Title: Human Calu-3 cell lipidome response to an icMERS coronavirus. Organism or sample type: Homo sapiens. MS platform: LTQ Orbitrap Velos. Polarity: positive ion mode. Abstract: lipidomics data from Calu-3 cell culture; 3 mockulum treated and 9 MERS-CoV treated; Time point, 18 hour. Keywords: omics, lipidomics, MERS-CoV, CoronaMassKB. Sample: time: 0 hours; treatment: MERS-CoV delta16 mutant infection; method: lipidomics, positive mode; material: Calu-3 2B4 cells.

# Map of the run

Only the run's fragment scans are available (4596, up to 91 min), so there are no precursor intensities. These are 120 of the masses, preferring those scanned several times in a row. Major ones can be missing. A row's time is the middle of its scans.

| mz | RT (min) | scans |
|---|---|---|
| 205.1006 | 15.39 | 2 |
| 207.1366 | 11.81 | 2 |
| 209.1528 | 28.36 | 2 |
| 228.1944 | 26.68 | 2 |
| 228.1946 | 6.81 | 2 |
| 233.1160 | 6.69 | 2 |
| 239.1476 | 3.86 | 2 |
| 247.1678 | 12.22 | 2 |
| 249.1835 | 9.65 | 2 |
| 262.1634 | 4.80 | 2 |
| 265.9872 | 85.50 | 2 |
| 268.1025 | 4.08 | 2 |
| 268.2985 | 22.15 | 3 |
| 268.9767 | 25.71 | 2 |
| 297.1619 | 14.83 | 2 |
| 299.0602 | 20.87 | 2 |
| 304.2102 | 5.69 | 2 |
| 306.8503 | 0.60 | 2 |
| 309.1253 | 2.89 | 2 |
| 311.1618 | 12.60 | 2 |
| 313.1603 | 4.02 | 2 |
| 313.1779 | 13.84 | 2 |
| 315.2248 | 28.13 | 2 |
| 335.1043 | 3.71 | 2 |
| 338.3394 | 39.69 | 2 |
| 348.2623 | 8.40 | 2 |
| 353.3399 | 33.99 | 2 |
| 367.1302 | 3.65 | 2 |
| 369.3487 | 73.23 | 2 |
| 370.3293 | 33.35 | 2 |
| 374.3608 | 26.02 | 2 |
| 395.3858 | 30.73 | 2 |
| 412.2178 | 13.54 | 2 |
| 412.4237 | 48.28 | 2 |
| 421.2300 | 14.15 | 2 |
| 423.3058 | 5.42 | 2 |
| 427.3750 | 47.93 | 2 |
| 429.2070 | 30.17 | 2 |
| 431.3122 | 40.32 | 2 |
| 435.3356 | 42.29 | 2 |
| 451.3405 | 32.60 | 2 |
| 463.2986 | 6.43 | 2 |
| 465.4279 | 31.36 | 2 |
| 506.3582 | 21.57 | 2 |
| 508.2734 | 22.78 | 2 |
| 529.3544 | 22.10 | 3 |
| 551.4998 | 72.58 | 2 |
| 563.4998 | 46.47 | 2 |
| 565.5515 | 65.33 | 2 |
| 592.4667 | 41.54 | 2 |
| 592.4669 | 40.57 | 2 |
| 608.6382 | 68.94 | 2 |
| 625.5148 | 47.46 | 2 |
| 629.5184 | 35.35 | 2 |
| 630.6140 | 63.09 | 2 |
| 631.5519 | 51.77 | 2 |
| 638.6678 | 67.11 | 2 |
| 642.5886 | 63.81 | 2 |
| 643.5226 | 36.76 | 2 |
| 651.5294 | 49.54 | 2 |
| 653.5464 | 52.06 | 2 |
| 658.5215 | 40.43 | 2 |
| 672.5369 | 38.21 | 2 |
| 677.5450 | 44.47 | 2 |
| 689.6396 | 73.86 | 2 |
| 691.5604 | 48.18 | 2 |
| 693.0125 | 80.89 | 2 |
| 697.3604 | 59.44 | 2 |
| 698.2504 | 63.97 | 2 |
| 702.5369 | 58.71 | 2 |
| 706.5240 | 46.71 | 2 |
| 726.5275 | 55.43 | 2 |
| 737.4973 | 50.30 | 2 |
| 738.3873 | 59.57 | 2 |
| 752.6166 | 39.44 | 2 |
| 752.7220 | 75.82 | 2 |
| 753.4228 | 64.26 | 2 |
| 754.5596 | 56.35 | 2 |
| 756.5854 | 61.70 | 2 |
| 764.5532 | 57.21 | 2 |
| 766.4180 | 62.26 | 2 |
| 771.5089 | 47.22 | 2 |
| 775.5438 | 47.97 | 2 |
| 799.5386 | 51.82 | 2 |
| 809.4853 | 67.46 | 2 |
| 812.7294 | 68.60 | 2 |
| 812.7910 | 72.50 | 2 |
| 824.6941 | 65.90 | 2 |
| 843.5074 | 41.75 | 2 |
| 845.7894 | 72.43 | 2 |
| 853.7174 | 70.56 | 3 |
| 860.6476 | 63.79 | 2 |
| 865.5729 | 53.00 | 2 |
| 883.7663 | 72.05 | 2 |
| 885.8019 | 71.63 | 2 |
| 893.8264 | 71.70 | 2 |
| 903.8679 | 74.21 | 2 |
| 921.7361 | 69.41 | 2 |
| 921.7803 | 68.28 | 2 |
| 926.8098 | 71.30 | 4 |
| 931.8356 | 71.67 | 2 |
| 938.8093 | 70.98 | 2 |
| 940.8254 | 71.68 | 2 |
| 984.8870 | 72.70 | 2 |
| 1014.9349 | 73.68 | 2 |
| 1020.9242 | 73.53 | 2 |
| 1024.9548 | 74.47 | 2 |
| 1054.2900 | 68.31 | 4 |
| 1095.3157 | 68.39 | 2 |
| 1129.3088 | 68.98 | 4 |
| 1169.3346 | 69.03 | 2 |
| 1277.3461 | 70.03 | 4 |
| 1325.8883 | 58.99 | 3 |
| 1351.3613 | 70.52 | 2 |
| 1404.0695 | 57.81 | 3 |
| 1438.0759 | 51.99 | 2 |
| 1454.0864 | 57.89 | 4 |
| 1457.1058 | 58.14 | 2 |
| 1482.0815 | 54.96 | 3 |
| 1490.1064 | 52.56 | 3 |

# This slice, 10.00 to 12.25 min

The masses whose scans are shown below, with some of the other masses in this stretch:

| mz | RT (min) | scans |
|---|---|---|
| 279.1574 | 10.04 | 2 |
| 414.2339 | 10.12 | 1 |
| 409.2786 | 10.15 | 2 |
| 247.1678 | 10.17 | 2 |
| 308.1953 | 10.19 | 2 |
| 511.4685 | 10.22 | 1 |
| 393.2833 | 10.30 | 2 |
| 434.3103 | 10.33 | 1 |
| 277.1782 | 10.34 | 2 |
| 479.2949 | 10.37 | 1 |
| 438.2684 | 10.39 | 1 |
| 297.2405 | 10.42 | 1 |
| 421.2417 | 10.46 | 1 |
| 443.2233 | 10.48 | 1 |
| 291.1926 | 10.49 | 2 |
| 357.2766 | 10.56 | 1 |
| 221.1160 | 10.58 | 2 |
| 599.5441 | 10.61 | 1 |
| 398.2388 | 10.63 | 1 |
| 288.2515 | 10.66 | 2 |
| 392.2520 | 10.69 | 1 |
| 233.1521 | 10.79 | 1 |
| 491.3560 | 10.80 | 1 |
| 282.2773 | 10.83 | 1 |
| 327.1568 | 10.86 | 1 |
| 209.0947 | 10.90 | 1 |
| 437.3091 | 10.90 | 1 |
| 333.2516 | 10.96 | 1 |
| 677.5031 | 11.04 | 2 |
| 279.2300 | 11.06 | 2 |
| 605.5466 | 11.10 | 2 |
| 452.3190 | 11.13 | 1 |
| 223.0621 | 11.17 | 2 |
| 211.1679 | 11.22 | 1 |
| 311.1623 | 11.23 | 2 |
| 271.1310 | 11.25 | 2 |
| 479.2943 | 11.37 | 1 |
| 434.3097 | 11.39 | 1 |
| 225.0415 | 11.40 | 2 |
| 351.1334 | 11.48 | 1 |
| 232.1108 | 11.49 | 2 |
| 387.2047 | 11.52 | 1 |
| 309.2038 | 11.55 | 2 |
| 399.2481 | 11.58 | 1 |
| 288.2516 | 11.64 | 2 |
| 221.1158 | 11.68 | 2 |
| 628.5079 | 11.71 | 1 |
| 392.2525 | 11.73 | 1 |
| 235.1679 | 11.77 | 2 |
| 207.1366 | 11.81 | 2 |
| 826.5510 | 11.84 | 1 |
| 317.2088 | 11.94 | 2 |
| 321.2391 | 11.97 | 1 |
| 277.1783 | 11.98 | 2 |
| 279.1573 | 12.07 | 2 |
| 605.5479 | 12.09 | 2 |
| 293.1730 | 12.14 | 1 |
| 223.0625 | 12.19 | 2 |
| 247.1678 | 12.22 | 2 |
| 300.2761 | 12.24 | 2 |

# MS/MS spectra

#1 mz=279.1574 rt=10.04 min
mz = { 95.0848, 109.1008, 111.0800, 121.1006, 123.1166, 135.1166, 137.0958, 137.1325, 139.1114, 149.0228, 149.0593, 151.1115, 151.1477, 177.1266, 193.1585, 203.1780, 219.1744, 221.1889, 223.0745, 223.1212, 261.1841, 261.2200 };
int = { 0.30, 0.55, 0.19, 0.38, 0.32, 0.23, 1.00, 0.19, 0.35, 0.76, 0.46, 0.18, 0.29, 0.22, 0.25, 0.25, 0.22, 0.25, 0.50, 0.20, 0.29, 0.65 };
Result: Ion C16H23O4+, likely [M+H]+ of C16H22O4; structure open. Class: Benzene and substituted derivatives.
Assigned peaks:
  m/z 95.0848 C7H11+ (loss of C9H12O4)
  m/z 109.1008 C8H13+ (loss of C8H10O4)
  m/z 111.0800 C7H11O+ (loss of C9H12O3)
  m/z 121.1006 C9H13+ (loss of C7H10O4)
  m/z 123.1166 C9H15+ (loss of C7H8O4)
  m/z 135.1166 C10H15+ (loss of C6H8O4)
  m/z 137.0958 C9H13O+ (loss of C7H10O3)
  m/z 137.1325 C10H17+ (loss of C6H6O4)
  m/z 139.1114 C9H15O+ (loss of C7H8O3)
  m/z 149.0228 C8H5O3+ (loss of C8H18O)
  m/z 149.0593 C9H9O2+ (loss of C7H14O2)
  m/z 151.1115 C10H15O+ (loss of C6H8O3)
  m/z 151.1477 C11H19+ (loss of C5H4O4)
  m/z 177.1266 C12H17O+ (loss of C4H6O3)
  m/z 193.1585 C13H21O+ (loss of C3H2O3)
Structure candidates for C16H22O4 [M+H]+, most likely first:
  19% Dibutyl phthalate, CCCCOC(=O)c1ccccc1C(=O)OCCCC
  12% Diisobutyl phthalate, CC(C)COC(=O)c1ccccc1C(=O)OCC(C)C
  69% none of these

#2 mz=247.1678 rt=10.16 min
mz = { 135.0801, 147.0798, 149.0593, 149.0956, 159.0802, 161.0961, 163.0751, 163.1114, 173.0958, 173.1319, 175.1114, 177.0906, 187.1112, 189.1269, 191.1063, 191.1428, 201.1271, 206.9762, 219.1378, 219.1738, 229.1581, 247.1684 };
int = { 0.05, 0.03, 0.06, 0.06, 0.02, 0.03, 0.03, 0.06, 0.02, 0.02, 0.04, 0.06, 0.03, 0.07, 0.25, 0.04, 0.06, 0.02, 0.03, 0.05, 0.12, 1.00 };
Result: Ion formula C16H23O2+; adduct and structure open.
Assigned peaks:
  m/z 135.0801 C9H11O+ (loss of C7H12O)
  m/z 147.0798 C10H11O+ (loss of C6H12O)
  m/z 149.0593 C9H9O2+ (loss of C7H14)
  m/z 149.0956 C10H13O+ (loss of C6H10O)
  m/z 159.0802 C11H11O+ (loss of C5H12O)
  m/z 161.0961 C11H13O+ (loss of C5H10O)
  m/z 163.0751 C10H11O2+ (loss of C6H12)
  m/z 163.1114 C11H15O+ (loss of C5H8O)
  m/z 173.0958 C12H13O+ (loss of C4H10O)
  m/z 173.1319 C13H17+ (loss of C3H6O2)
  m/z 175.1114 C12H15O+ (loss of C4H8O)
  m/z 177.0906 C11H13O2+ (loss of C5H10)
  m/z 187.1112 C13H15O+ (loss of C3H8O)
  m/z 189.1269 C13H17O+ (loss of C3H6O)
  m/z 191.1063 C12H15O2+ (loss of C4H8)
  m/z 191.1428 C13H19O+ (loss of C3H4O)
  m/z 201.1271 C14H17O+ (loss of C2H6O)
  m/z 219.1378 C14H19O2+ (loss of C2H4)
  m/z 219.1738 C15H23O+ (loss of CO)
  m/z 229.1581 C16H21O+ (loss of H2O)
  m/z 247.1684 C16H23O2+ (precursor)

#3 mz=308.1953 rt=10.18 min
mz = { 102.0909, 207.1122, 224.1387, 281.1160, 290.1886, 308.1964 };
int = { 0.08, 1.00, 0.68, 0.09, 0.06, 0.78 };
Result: Ion C16H26N3O3+, likely [M+H]+ of C16H25N3O3; structure open.
Assigned peaks:
  m/z 102.0909 C5H12NO+
  m/z 207.1122 C11H15N2O2+ (loss of C5H11NO)
  m/z 224.1387 C11H18N3O2+ (loss of C5H8O)
  m/z 308.1964 C16H26N3O3+ (precursor)

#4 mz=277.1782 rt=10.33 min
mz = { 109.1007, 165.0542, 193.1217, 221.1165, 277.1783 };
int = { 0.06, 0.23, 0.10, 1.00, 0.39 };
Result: Ion formula C17H25O3+; adduct and structure open.
Assigned peaks:
  m/z 109.1007 C8H13+ (loss of C9H12O3)
  m/z 165.0542 C9H9O3+ (loss of C8H16)
  m/z 193.1217 C12H17O2+ (loss of C5H8O)
  m/z 221.1165 C13H17O3+ (loss of C4H8)
  m/z 277.1783 C17H25O3+ (precursor)

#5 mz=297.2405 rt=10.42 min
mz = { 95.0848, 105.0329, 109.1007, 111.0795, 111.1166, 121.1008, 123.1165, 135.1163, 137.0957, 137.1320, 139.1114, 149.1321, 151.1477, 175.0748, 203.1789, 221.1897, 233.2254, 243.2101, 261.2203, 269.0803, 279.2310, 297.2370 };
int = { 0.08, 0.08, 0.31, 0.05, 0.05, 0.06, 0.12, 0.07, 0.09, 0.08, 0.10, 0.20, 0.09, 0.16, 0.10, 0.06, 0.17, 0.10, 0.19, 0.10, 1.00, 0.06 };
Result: Ion C18H33O3+, likely [M+H]+ of C18H32O3; structure open.
Assigned peaks:
  m/z 95.0848 C7H11+
  m/z 105.0329 C7H5O+
  m/z 109.1007 C8H13+ (loss of C10H20O3)
  m/z 111.0795 C7H11O+ (loss of C11H22O2)
  m/z 111.1166 C8H15+ (loss of C10H18O3)
  m/z 121.1008 C9H13+ (loss of C9H20O3)
  m/z 123.1165 C9H15+ (loss of C9H18O3)
  m/z 135.1163 C10H15+ (loss of C8H18O3)
  m/z 137.0957 C9H13O+ (loss of C9H20O2)
  m/z 137.1320 C10H17+ (loss of C8H16O3)
  m/z 139.1114 C9H15O+ (loss of C9H18O2)
  m/z 149.1321 C11H17+ (loss of C7H16O3)
  m/z 151.1477 C11H19+ (loss of C7H14O3)
  m/z 203.1789 C15H23+
  m/z 221.1897 C15H25O+ (loss of C3H8O2)
  m/z 233.2254 C17H29+ (loss of CH2O2 + H2O)
  m/z 243.2101 C18H27+ (loss of 3 H2O)
  m/z 261.2203 C18H29O+ (loss of 2 H2O)
  m/z 279.2310 C18H31O2+ (loss of H2O)

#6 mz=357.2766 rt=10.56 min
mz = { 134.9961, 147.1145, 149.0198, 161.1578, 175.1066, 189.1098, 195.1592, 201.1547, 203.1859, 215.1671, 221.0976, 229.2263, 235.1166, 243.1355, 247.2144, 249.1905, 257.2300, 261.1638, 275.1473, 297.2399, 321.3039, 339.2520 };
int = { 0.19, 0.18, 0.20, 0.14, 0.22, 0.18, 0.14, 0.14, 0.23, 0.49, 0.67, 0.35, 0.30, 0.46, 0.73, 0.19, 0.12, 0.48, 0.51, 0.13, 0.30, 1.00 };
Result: Ion formula C24H37O2+; adduct and structure open. This scan alone may not settle the call. Much of the strong signal is not assigned to this ion.

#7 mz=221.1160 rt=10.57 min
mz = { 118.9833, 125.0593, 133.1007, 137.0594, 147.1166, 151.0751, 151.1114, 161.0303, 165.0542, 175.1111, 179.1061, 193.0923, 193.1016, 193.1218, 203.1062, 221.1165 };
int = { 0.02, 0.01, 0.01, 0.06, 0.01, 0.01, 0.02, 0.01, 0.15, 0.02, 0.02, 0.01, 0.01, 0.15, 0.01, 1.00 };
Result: Ion formula C13H17O3+; adduct and structure open.
Assigned peaks:
  m/z 125.0593 C7H9O2+ (loss of C6H8O)
  m/z 133.1007 C10H13+ (loss of C3H4O3)
  m/z 137.0594 C8H9O2+ (loss of C5H8O)
  m/z 147.1166 C11H15+ (loss of C2H2O3)
  m/z 151.0751 C9H11O2+ (loss of C4H6O)
  m/z 151.1114 C10H15O+ (loss of C3H2O2)
  m/z 165.0542 C9H9O3+ (loss of C4H8)
  m/z 175.1111 C12H15O+ (loss of CH2O2)
  m/z 179.1061 C11H15O2+ (loss of C2H2O)
  m/z 193.1218 C12H17O2+ (loss of CO)
  m/z 203.1062 C13H15O2+ (loss of H2O)
  m/z 221.1165 C13H17O3+ (precursor)

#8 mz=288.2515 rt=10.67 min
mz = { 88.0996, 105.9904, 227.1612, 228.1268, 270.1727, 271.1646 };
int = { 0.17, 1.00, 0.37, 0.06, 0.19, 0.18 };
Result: Tentative composition C16H34NO3+. Much of the strong signal is not assigned to this ion.

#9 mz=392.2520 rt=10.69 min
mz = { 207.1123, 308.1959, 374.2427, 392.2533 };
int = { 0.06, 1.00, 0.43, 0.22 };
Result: Ion C21H34N3O4+, likely [M+H]+ of C21H33N3O4; structure open. Class: Benzene and substituted derivatives.
Assigned peaks:
  m/z 207.1123 C11H15N2O2+ (loss of C10H19NO2)
  m/z 308.1959 C16H26N3O3+ (loss of C5H8O)
  m/z 374.2427 C21H32N3O3+ (loss of H2O)
  m/z 392.2533 C21H34N3O4+ (precursor)
Structure candidates for C21H33N3O4 [M+H]+, most likely first:
  4% CC(C)(C)C(=O)Nc1cc(NC(=O)C(C)(C)C)c(O)c(NC(=O)C(C)(C)C)c1 (in silico)
  4% CC(C)CC(=O)Nc1cc(NC(=O)CC(C)C)c(O)c(NC(=O)CC(C)C)c1 (in silico)
  3% CCCCC(=O)Nc1cc(NC(=O)CCCC)c(O)c(NC(=O)CCCC)c1 (in silico)
  89% none of these

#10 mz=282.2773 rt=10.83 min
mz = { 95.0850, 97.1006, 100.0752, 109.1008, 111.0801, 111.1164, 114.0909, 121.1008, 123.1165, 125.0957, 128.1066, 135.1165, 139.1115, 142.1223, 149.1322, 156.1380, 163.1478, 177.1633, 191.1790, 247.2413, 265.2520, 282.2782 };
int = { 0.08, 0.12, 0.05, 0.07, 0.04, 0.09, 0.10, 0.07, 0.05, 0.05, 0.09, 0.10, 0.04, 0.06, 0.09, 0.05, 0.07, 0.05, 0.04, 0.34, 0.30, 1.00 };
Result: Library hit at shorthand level: FA 18:1 amide | C18H35NO | [M+H]+. Belongs to fatty acid amide.
Assigned peaks:
  m/z 95.0850 C7H11+ (loss of C11H25NO)
  m/z 97.1006 C7H13+ (loss of C11H23NO)
  m/z 100.0752 C5H10NO+ (loss of C13H26)
  m/z 109.1008 C8H13+ (loss of C10H23NO)
  m/z 111.0801 C7H11O+ (loss of C11H25N)
  m/z 111.1164 C8H15+ (loss of C10H21NO)
  m/z 114.0909 C6H12NO+ (loss of C12H24)
  m/z 121.1008 C9H13+
  m/z 123.1165 C9H15+ (loss of C9H21NO)
  m/z 125.0957 C8H13O+ (loss of C10H23N)
  m/z 128.1066 C7H14NO+ (loss of C11H22)
  m/z 135.1165 C10H15+
  m/z 139.1115 C9H15O+ (loss of C9H21N)
  m/z 142.1223 C8H16NO+ (loss of C10H20)
  m/z 149.1322 C11H17+
  m/z 156.1380 C9H18NO+ (loss of C9H18)
  m/z 247.2413 C18H31+ (loss of H2O + NH3)
  m/z 265.2520 C18H33O+ (loss of NH3)
  m/z 282.2782 C18H36NO+ (precursor)

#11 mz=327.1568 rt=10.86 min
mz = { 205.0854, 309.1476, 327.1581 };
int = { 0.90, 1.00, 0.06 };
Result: Ion formula C20H23O4+; adduct and structure open. Class: Organooxygen compounds.
Assigned peaks:
  m/z 205.0854 C12H13O3+ (loss of C8H10O)
  m/z 309.1476 C20H21O3+ (loss of H2O)
  m/z 327.1581 C20H23O4+ (precursor)

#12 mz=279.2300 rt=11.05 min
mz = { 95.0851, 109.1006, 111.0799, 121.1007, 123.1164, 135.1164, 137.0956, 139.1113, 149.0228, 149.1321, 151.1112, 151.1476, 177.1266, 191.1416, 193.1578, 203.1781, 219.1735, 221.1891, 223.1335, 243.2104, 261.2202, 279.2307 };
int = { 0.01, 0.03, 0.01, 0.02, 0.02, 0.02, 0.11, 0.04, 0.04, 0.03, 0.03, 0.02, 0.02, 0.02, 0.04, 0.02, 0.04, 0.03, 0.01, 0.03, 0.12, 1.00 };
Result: Ion formula C18H31O2+; adduct and structure open.
Assigned peaks:
  m/z 95.0851 C7H11+ (loss of C11H20O2)
  m/z 109.1006 C8H13+ (loss of C10H18O2)
  m/z 111.0799 C7H11O+ (loss of C11H20O)
  m/z 121.1007 C9H13+ (loss of C9H18O2)
  m/z 123.1164 C9H15+ (loss of C9H16O2)
  m/z 135.1164 C10H15+ (loss of C8H16O2)
  m/z 137.0956 C9H13O+ (loss of C9H18O)
  m/z 139.1113 C9H15O+ (loss of C9H16O)
  m/z 149.1321 C11H17+ (loss of C7H14O2)
  m/z 151.1112 C10H15O+ (loss of C8H16O)
  m/z 151.1476 C11H19+ (loss of C7H12O2)
  m/z 177.1266 C12H17O+ (loss of C6H14O)
  m/z 191.1416 C13H19O+ (loss of C5H12O)
  m/z 193.1578 C13H21O+ (loss of C5H10O)
  m/z 203.1781 C15H23+ (loss of C3H8O2)
  m/z 219.1735 C15H23O+ (loss of C3H8O)
  m/z 221.1891 C15H25O+ (loss of C3H6O)
  m/z 243.2104 C18H27+ (loss of 2 H2O)
  m/z 261.2202 C18H29O+ (loss of H2O)
  m/z 279.2307 C18H31O2+ (precursor)

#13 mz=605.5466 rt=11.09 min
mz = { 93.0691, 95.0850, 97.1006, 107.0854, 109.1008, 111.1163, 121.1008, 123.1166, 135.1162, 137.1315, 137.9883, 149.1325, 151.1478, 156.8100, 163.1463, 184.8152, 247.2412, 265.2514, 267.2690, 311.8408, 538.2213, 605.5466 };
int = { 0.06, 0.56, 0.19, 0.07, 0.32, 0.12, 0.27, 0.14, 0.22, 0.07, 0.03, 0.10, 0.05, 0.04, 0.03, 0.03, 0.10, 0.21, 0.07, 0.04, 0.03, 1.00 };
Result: Ion C39H73O4+, likely [M+H-H2O]+ of C39H74O5; structure open. Class: Glycerolipids.
Assigned peaks:
  m/z 93.0691 C7H9+
  m/z 95.0850 C7H11+
  m/z 97.1006 C7H13+
  m/z 107.0854 C8H11+
  m/z 109.1008 C8H13+
  m/z 111.1163 C8H15+
  m/z 121.1008 C9H13+
  m/z 123.1166 C9H15+
  m/z 135.1162 C10H15+
  m/z 137.1315 C10H17+
  m/z 149.1325 C11H17+
  m/z 151.1478 C11H19+
  m/z 247.2412 C18H31+
  m/z 265.2514 C18H33O+
  m/z 605.5466 C39H73O4+ (precursor)

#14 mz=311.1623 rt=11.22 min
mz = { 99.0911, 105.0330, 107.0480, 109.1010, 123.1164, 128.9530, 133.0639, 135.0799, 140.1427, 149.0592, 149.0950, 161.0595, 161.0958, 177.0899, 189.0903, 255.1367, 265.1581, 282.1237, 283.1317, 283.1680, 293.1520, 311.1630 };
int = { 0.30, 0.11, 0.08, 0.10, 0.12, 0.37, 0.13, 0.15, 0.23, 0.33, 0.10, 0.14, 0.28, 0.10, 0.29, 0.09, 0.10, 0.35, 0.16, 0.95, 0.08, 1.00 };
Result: Ion C20H23O3+, likely [M+H]+ of C20H22O3; structure open.
Assigned peaks:
  m/z 105.0330 C7H5O+
  m/z 107.0480 C7H7O+
  m/z 109.1010 C8H13+
  m/z 123.1164 C9H15+ (loss of C11H8O3)
  m/z 133.0639 C9H9O+ (loss of C11H14O2)
  m/z 135.0799 C9H11O+ (loss of C11H12O2)
  m/z 149.0592 C9H9O2+ (loss of C11H14O)
  m/z 149.0950 C10H13O+ (loss of C10H10O2)
  m/z 161.0595 C10H9O2+ (loss of C10H14O)
  m/z 161.0958 C11H13O+ (loss of C9H10O2)
  m/z 177.0899 C11H13O2+ (loss of C9H10O)
  m/z 189.0903 C12H13O2+ (loss of C8H10O)
  m/z 255.1367 C17H19O2+ (loss of C3H4O)
  m/z 265.1581 C19H21O+ (loss of CH2O2)
  m/z 282.1237 C18H18O3+•
  m/z 283.1317 C18H19O3+ (loss of C2H4)
  m/z 283.1680 C19H23O2+ (loss of CO)
  m/z 293.1520 C20H21O2+ (loss of H2O)
  m/z 311.1630 C20H23O3+ (precursor)

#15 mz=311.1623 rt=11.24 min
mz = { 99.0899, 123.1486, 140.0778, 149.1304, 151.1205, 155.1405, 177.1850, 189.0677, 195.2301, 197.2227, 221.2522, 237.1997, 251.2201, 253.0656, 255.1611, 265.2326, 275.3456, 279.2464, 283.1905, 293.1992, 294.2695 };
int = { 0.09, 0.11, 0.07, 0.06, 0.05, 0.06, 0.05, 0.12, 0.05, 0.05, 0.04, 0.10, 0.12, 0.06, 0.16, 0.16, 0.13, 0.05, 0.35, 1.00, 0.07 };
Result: Ion formula C20H23O3+; adduct and structure open. This scan alone may not settle the call. Much of the strong signal is not assigned to this ion.

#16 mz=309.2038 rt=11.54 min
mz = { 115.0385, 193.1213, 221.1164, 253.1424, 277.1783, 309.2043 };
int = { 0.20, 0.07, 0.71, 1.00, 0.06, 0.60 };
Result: Ion C18H29O4+, likely [M+H]+ of C18H28O4; structure open.
Assigned peaks:
  m/z 115.0385 C5H7O3+ (loss of C13H22O)
  m/z 193.1213 C12H17O2+ (loss of C6H12O2)
  m/z 221.1164 C13H17O3+ (loss of C5H12O)
  m/z 253.1424 C14H21O4+ (loss of C4H8)
  m/z 277.1783 C17H25O3+ (loss of CH4O)
  m/z 309.2043 C18H29O4+ (precursor)

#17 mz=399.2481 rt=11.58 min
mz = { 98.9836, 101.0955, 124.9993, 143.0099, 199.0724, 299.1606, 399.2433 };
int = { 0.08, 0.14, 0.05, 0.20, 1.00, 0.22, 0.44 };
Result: Formula C18H39O7P, ion [M+H]+. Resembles Tri(butoxyethyl)phosphate (O(CCOCCCC)P(=O)(OCCOCCCC)OCCOCCCC) but not peak for peak; possibly an isomer. (Organic phosphoric acids and derivatives).
Assigned peaks:
  m/z 98.9836 H4O4P+
  m/z 101.0955 C6H13O+
  m/z 124.9993 C2H6O4P+
  m/z 143.0099 C2H8O5P+
  m/z 199.0724 C6H16O5P+
  m/z 299.1606 C12H28O6P+ (loss of C6H12O)

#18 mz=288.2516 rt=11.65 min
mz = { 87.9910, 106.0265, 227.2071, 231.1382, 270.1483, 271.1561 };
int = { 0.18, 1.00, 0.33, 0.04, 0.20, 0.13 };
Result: Tentative composition C16H34NO3+. Much of the strong signal is not assigned to this ion.

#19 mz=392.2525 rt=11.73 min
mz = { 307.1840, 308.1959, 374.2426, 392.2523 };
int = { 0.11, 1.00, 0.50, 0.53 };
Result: Ion C21H34N3O4+, likely [M+H]+ of C21H33N3O4; structure open. Class: Benzene and substituted derivatives.
Assigned peaks:
  m/z 308.1959 C16H26N3O3+ (loss of C5H8O)
  m/z 374.2426 C21H32N3O3+ (loss of H2O)
  m/z 392.2523 C21H34N3O4+ (precursor)
Structure candidates for C21H33N3O4 [M+H]+, most likely first:
  4% CC(C)(C)C(=O)Nc1cc(NC(=O)C(C)(C)C)c(O)c(NC(=O)C(C)(C)C)c1 (in silico)
  4% CC(C)CC(=O)Nc1cc(NC(=O)CC(C)C)c(O)c(NC(=O)CC(C)C)c1 (in silico)
  3% CCCCC(=O)Nc1cc(NC(=O)CCCC)c(O)c(NC(=O)CCCC)c1 (in silico)
  89% none of these

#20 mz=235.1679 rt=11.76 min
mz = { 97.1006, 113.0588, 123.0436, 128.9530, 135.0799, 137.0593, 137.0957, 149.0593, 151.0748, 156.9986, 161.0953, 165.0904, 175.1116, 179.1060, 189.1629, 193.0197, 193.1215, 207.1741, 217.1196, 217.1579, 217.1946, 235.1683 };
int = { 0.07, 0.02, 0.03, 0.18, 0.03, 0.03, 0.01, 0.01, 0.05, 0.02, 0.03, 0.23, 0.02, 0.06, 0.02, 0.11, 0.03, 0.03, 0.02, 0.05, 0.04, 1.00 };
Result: Ion C15H23O2+, likely [M+H]+ of C15H22O2; structure open.
Assigned peaks:
  m/z 97.1006 C7H13+ (loss of C8H10O2)
  m/z 113.0588 C6H9O2+ (loss of C9H14)
  m/z 123.0436 C7H7O2+ (loss of C8H16)
  m/z 135.0799 C9H11O+ (loss of C6H12O)
  m/z 137.0593 C8H9O2+ (loss of C7H14)
  m/z 137.0957 C9H13O+ (loss of C6H10O)
  m/z 149.0593 C9H9O2+ (loss of C6H14)
  m/z 151.0748 C9H11O2+ (loss of C6H12)
  m/z 161.0953 C11H13O+ (loss of C4H10O)
  m/z 165.0904 C10H13O2+ (loss of C5H10)
  m/z 175.1116 C12H15O+ (loss of C3H8O)
  m/z 179.1060 C11H15O2+ (loss of C4H8)
  m/z 189.1629 C14H21+ (loss of CH2O2)
  m/z 193.1215 C12H17O2+ (loss of C3H6)
  m/z 207.1741 C14H23O+ (loss of CO)
  m/z 217.1579 C15H21O+ (loss of H2O)
  m/z 235.1683 C15H23O2+ (precursor)

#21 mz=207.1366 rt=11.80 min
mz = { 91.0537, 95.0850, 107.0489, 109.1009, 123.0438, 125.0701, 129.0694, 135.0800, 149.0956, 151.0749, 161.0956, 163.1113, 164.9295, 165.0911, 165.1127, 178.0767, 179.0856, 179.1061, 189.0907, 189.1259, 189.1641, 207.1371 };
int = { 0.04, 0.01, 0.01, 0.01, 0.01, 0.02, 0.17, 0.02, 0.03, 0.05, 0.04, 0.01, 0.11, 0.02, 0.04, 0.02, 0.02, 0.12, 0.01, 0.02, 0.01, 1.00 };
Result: Ion formula C13H19O2+; adduct and structure open.
Assigned peaks:
  m/z 91.0537 C7H7+ (loss of C6H12O2)
  m/z 95.0850 C7H11+ (loss of C6H8O2)
  m/z 107.0489 C7H7O+ (loss of C6H12O)
  m/z 109.1009 C8H13+ (loss of C5H6O2)
  m/z 123.0438 C7H7O2+ (loss of C6H12)
  m/z 129.0694 C10H9+
  m/z 135.0800 C9H11O+ (loss of C4H8O)
  m/z 149.0956 C10H13O+ (loss of C3H6O)
  m/z 151.0749 C9H11O2+ (loss of C4H8)
  m/z 161.0956 C11H13O+ (loss of C2H6O)
  m/z 163.1113 C11H15O+ (loss of C2H4O)
  m/z 165.0911 C10H13O2+ (loss of C3H6)
  m/z 179.1061 C11H15O2+ (loss of C2H4)
  m/z 189.1259 C13H17O+ (loss of H2O)
  m/z 207.1371 C13H19O2+ (precursor)

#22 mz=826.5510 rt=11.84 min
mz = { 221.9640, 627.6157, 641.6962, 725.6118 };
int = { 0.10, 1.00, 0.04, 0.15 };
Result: Ion formula C43H82NNaO10P+; adduct and structure open. This ion alone may not settle the call.

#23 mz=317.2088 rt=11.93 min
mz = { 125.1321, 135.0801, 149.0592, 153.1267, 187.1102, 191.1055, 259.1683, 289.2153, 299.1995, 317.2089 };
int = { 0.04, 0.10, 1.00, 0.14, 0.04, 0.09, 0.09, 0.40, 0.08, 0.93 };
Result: Ion formula C20H29O3+; adduct and structure open.
Assigned peaks:
  m/z 125.1321 C9H17+ (loss of C11H12O3)
  m/z 135.0801 C9H11O+ (loss of C11H18O2)
  m/z 149.0592 C9H9O2+ (loss of C11H20O)
  m/z 153.1267 C10H17O+ (loss of C10H12O2)
  m/z 187.1102 C13H15O+ (loss of C7H14O2)
  m/z 191.1055 C12H15O2+ (loss of C8H14O)
  m/z 259.1683 C17H23O2+ (loss of C3H6O)
  m/z 289.2153 C19H29O2+ (loss of CO)
  m/z 299.1995 C20H27O2+ (loss of H2O)
  m/z 317.2089 C20H29O3+ (precursor)

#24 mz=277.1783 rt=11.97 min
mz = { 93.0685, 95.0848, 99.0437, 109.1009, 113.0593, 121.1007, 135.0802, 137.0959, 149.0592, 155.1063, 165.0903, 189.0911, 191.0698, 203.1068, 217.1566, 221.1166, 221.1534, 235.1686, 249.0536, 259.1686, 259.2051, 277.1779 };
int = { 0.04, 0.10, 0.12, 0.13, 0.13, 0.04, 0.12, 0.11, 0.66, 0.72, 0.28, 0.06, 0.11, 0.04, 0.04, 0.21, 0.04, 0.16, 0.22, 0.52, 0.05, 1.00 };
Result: Ion formula C17H25O3+; adduct and structure open.
Assigned peaks:
  m/z 95.0848 C7H11+ (loss of C10H14O3)
  m/z 99.0437 C5H7O2+ (loss of C12H18O)
  m/z 109.1009 C8H13+ (loss of C9H12O3)
  m/z 113.0593 C6H9O2+ (loss of C11H16O)
  m/z 121.1007 C9H13+ (loss of C8H12O3)
  m/z 135.0802 C9H11O+ (loss of C8H14O2)
  m/z 137.0959 C9H13O+ (loss of C8H12O2)
  m/z 149.0592 C9H9O2+ (loss of C8H16O)
  m/z 155.1063 C9H15O2+ (loss of C8H10O)
  m/z 165.0903 C10H13O2+ (loss of C7H12O)
  m/z 189.0911 C12H13O2+ (loss of C5H12O)
  m/z 191.0698 C11H11O3+ (loss of C6H14)
  m/z 203.1068 C13H15O2+ (loss of C4H10O)
  m/z 221.1166 C13H17O3+ (loss of C4H8)
  m/z 221.1534 C14H21O2+ (loss of C3H4O)
  m/z 235.1686 C15H23O2+ (loss of C2H2O)
  m/z 259.1686 C17H23O2+ (loss of H2O)
  m/z 277.1779 C17H25O3+ (precursor)

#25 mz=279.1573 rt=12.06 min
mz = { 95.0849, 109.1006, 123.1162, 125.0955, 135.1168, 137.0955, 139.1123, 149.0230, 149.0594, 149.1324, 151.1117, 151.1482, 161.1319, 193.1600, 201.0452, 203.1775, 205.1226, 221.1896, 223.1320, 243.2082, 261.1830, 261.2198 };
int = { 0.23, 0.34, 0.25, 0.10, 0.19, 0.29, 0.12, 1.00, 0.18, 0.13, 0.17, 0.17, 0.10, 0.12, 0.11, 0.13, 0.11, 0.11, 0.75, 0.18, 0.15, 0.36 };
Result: Ion C16H23O4+, likely [M+H]+ of C16H22O4; structure open. Class: Benzene and substituted derivatives.
Assigned peaks:
  m/z 95.0849 C7H11+ (loss of C9H12O4)
  m/z 109.1006 C8H13+ (loss of C8H10O4)
  m/z 123.1162 C9H15+ (loss of C7H8O4)
  m/z 125.0955 C8H13O+ (loss of C8H10O3)
  m/z 135.1168 C10H15+ (loss of C6H8O4)
  m/z 137.0955 C9H13O+ (loss of C7H10O3)
  m/z 149.0230 C8H5O3+ (loss of C8H18O)
  m/z 149.0594 C9H9O2+ (loss of C7H14O2)
  m/z 149.1324 C11H17+ (loss of C5H6O4)
  m/z 151.1117 C10H15O+ (loss of C6H8O3)
  m/z 151.1482 C11H19+ (loss of C5H4O4)
  m/z 161.1319 C12H17+ (loss of C4H6O4)
  m/z 205.1226 C13H17O2+ (loss of C3H6O2)
  m/z 223.1320 C13H19O3+ (loss of C3H4O)
Structure candidates for C16H22O4 [M+H]+, most likely first:
  19% Dibutyl phthalate, CCCCOC(=O)c1ccccc1C(=O)OCCCC
  12% Diisobutyl phthalate, CC(C)COC(=O)c1ccccc1C(=O)OCC(C)C
  69% none of these

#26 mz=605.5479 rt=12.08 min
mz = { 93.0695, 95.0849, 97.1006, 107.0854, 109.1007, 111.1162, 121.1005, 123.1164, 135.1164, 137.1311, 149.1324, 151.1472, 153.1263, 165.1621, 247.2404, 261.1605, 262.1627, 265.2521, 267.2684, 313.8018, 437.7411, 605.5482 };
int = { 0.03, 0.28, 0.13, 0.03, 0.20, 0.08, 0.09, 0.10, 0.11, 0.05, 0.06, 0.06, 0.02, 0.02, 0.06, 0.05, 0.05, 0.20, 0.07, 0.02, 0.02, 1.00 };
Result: Ion C39H73O4+, likely [M+H-H2O]+ of C39H74O5; structure open. Class: Glycerolipids.
Assigned peaks:
  m/z 93.0695 C7H9+
  m/z 95.0849 C7H11+
  m/z 97.1006 C7H13+
  m/z 107.0854 C8H11+
  m/z 109.1007 C8H13+
  m/z 111.1162 C8H15+
  m/z 121.1005 C9H13+
  m/z 123.1164 C9H15+
  m/z 135.1164 C10H15+
  m/z 137.1311 C10H17+
  m/z 149.1324 C11H17+
  m/z 151.1472 C11H19+
  m/z 153.1263 C10H17O+
  m/z 247.2404 C18H31+
  m/z 265.2521 C18H33O+
  m/z 267.2684 C18H35O+
  m/z 605.5482 C39H73O4+ (precursor)

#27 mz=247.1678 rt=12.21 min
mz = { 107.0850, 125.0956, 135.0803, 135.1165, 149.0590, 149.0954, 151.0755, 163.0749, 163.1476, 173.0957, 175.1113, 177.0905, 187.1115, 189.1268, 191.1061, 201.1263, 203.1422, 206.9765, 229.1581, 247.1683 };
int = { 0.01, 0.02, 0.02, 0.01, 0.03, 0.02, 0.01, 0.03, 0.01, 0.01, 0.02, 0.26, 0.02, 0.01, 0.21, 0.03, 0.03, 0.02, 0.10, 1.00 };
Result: Ion formula C16H23O2+; adduct and structure open.
Assigned peaks:
  m/z 107.0850 C8H11+ (loss of C8H12O2)
  m/z 125.0956 C8H13O+ (loss of C8H10O)
  m/z 135.0803 C9H11O+ (loss of C7H12O)
  m/z 135.1165 C10H15+ (loss of C6H8O2)
  m/z 149.0590 C9H9O2+ (loss of C7H14)
  m/z 149.0954 C10H13O+ (loss of C6H10O)
  m/z 151.0755 C9H11O2+ (loss of C7H12)
  m/z 163.0749 C10H11O2+ (loss of C6H12)
  m/z 163.1476 C12H19+ (loss of C4H4O2)
  m/z 173.0957 C12H13O+ (loss of C4H10O)
  m/z 175.1113 C12H15O+ (loss of C4H8O)
  m/z 177.0905 C11H13O2+ (loss of C5H10)
  m/z 187.1115 C13H15O+ (loss of C3H8O)
  m/z 189.1268 C13H17O+ (loss of C3H6O)
  m/z 191.1061 C12H15O2+ (loss of C4H8)
  m/z 201.1263 C14H17O+ (loss of C2H6O)
  m/z 203.1422 C14H19O+ (loss of C2H4O)
  m/z 229.1581 C16H21O+ (loss of H2O)
  m/z 247.1683 C16H23O2+ (precursor)

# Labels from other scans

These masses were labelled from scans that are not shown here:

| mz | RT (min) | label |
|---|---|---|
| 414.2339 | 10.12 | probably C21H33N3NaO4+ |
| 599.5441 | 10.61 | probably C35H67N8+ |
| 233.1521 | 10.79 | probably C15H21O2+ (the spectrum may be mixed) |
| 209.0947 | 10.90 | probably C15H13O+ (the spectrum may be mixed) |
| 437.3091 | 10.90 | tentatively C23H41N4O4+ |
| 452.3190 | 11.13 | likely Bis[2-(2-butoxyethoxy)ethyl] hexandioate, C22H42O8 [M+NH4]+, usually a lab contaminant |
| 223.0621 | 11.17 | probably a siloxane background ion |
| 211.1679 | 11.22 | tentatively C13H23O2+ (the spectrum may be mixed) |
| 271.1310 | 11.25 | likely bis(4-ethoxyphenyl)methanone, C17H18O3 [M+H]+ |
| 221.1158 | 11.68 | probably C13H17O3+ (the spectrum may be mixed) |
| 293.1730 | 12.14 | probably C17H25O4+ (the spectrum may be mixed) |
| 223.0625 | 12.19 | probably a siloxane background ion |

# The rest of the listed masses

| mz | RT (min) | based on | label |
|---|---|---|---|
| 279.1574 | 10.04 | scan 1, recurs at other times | probably C16H22O4 [M+H]+ (perhaps background, or a peak's tail) |
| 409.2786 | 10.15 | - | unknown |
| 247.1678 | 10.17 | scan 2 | C16H23O2+ |
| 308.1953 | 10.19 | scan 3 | probably C16H25N3O3 [M+H]+ |
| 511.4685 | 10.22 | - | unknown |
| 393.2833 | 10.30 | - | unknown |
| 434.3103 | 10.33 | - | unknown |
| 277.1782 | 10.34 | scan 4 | C17H25O3+ |
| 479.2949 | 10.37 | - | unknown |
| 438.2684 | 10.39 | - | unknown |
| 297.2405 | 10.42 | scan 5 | probably C18H32O3 [M+H]+ |
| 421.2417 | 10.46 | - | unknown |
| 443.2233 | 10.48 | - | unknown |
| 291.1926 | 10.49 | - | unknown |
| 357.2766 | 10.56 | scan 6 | probably C24H37O2+ (the spectrum may be mixed) |
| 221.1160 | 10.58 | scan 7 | C13H17O3+ |
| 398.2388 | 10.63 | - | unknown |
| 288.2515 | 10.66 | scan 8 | tentatively C16H34NO3+ (the spectrum may be mixed) |
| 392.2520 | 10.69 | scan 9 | probably C21H33N3O4 [M+H]+ |
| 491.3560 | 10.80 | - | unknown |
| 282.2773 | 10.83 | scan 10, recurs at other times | putatively FA 18:1 amide, C18H35NO [M+H]+, usually a lab contaminant (perhaps background, or a peak's tail) |
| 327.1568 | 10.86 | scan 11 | C20H23O4+ |
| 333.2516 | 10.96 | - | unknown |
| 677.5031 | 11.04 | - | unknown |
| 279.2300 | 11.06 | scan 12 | C18H31O2+ |
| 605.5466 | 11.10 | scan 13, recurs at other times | probably C39H74O5 [M+H-H2O]+ (perhaps background, or a peak's tail) |
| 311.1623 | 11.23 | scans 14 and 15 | probably C20H22O3 [M+H]+ |
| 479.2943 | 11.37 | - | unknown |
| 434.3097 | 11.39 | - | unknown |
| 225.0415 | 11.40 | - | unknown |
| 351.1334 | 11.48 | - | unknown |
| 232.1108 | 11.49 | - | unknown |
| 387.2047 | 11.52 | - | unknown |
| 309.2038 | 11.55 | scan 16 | probably C18H28O4 [M+H]+ |
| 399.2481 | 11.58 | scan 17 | tentatively Tri(butoxyethyl)phosphate or an isomer, C18H39O7P [M+H]+, usually a lab contaminant |
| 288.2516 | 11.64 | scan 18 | tentatively C16H34NO3+ (the spectrum may be mixed) |
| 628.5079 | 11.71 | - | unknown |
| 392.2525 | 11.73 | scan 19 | probably C21H33N3O4 [M+H]+ |
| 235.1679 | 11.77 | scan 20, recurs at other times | probably C15H22O2 [M+H]+ (perhaps background, or a peak's tail) |
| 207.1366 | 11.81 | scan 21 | C13H19O2+ |
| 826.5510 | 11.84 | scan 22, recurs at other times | probably C43H82NNaO10P+ (perhaps background, or a peak's tail) |
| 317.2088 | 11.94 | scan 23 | C20H29O3+ |
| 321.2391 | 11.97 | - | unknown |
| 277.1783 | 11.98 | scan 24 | C17H25O3+ |
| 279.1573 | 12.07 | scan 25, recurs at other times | probably C16H22O4 [M+H]+ (perhaps background, or a peak's tail) |
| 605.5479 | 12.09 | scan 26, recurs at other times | probably C39H74O5 [M+H-H2O]+ (perhaps background, or a peak's tail) |
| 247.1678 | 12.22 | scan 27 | C16H23O2+ |
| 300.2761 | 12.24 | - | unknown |